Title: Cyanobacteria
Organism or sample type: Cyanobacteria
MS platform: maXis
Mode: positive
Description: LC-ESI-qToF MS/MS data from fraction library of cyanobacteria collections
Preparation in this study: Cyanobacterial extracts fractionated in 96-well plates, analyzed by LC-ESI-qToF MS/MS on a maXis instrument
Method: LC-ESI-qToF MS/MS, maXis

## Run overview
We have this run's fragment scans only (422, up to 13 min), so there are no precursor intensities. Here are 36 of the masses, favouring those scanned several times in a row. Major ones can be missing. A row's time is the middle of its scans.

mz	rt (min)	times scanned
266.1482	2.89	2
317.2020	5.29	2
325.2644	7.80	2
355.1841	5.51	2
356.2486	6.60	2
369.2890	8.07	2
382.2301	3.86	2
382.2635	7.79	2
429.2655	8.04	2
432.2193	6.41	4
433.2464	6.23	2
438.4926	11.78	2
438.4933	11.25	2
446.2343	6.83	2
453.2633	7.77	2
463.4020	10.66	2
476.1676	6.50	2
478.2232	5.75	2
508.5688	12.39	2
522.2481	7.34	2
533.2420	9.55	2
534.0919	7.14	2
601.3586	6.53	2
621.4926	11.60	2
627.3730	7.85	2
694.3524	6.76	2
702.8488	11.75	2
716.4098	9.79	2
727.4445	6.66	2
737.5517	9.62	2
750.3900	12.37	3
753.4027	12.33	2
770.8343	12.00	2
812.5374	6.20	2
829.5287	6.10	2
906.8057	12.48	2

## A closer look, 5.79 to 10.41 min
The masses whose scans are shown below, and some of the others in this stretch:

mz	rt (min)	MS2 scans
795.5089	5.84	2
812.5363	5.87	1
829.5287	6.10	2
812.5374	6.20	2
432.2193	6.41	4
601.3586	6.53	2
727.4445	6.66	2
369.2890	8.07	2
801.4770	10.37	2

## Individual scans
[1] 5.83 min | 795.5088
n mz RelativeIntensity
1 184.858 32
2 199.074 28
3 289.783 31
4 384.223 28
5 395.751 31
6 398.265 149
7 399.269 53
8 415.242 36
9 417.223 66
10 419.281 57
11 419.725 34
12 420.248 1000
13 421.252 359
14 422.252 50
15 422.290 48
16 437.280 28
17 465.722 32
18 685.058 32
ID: Tentatively CCCCCCCCCCCC(=O)OCCOCCOCCOCCOCCOCCOCCOCCOCCOCCOCCOCCOCCO or a related isomer (C38H76O15, [M+Na]+). Estimated probability 0.61. Likely class: Fatty Acyls. This ion alone may not settle the call.

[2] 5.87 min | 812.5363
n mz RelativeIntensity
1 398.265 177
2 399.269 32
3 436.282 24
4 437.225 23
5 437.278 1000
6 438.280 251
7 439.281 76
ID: Ion formula probably C38H79NNaO15+. This ion alone may not settle the call. Estimated probability 0.89.

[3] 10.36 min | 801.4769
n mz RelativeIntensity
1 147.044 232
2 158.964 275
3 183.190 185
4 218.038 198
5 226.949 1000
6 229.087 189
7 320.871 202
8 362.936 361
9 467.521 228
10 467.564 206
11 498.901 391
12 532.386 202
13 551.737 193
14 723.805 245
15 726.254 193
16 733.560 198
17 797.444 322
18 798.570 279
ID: Ion formula probably C43H70NaO12+. A better scan would help confirm this.

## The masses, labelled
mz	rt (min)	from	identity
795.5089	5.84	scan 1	tentatively CCCCCCCCCCCC(=O)OCCOCCOCCOCCOCCOCCOCCOCCOCCOCCOCCOCCOCCO or an isomer, C38H76O15 [M+Na]+, usually a lab contaminant
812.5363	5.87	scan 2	tentatively C38H79NNaO15+
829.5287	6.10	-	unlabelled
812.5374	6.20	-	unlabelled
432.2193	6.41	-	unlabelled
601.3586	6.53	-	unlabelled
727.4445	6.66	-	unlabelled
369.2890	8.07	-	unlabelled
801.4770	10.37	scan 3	tentatively C43H70NaO12+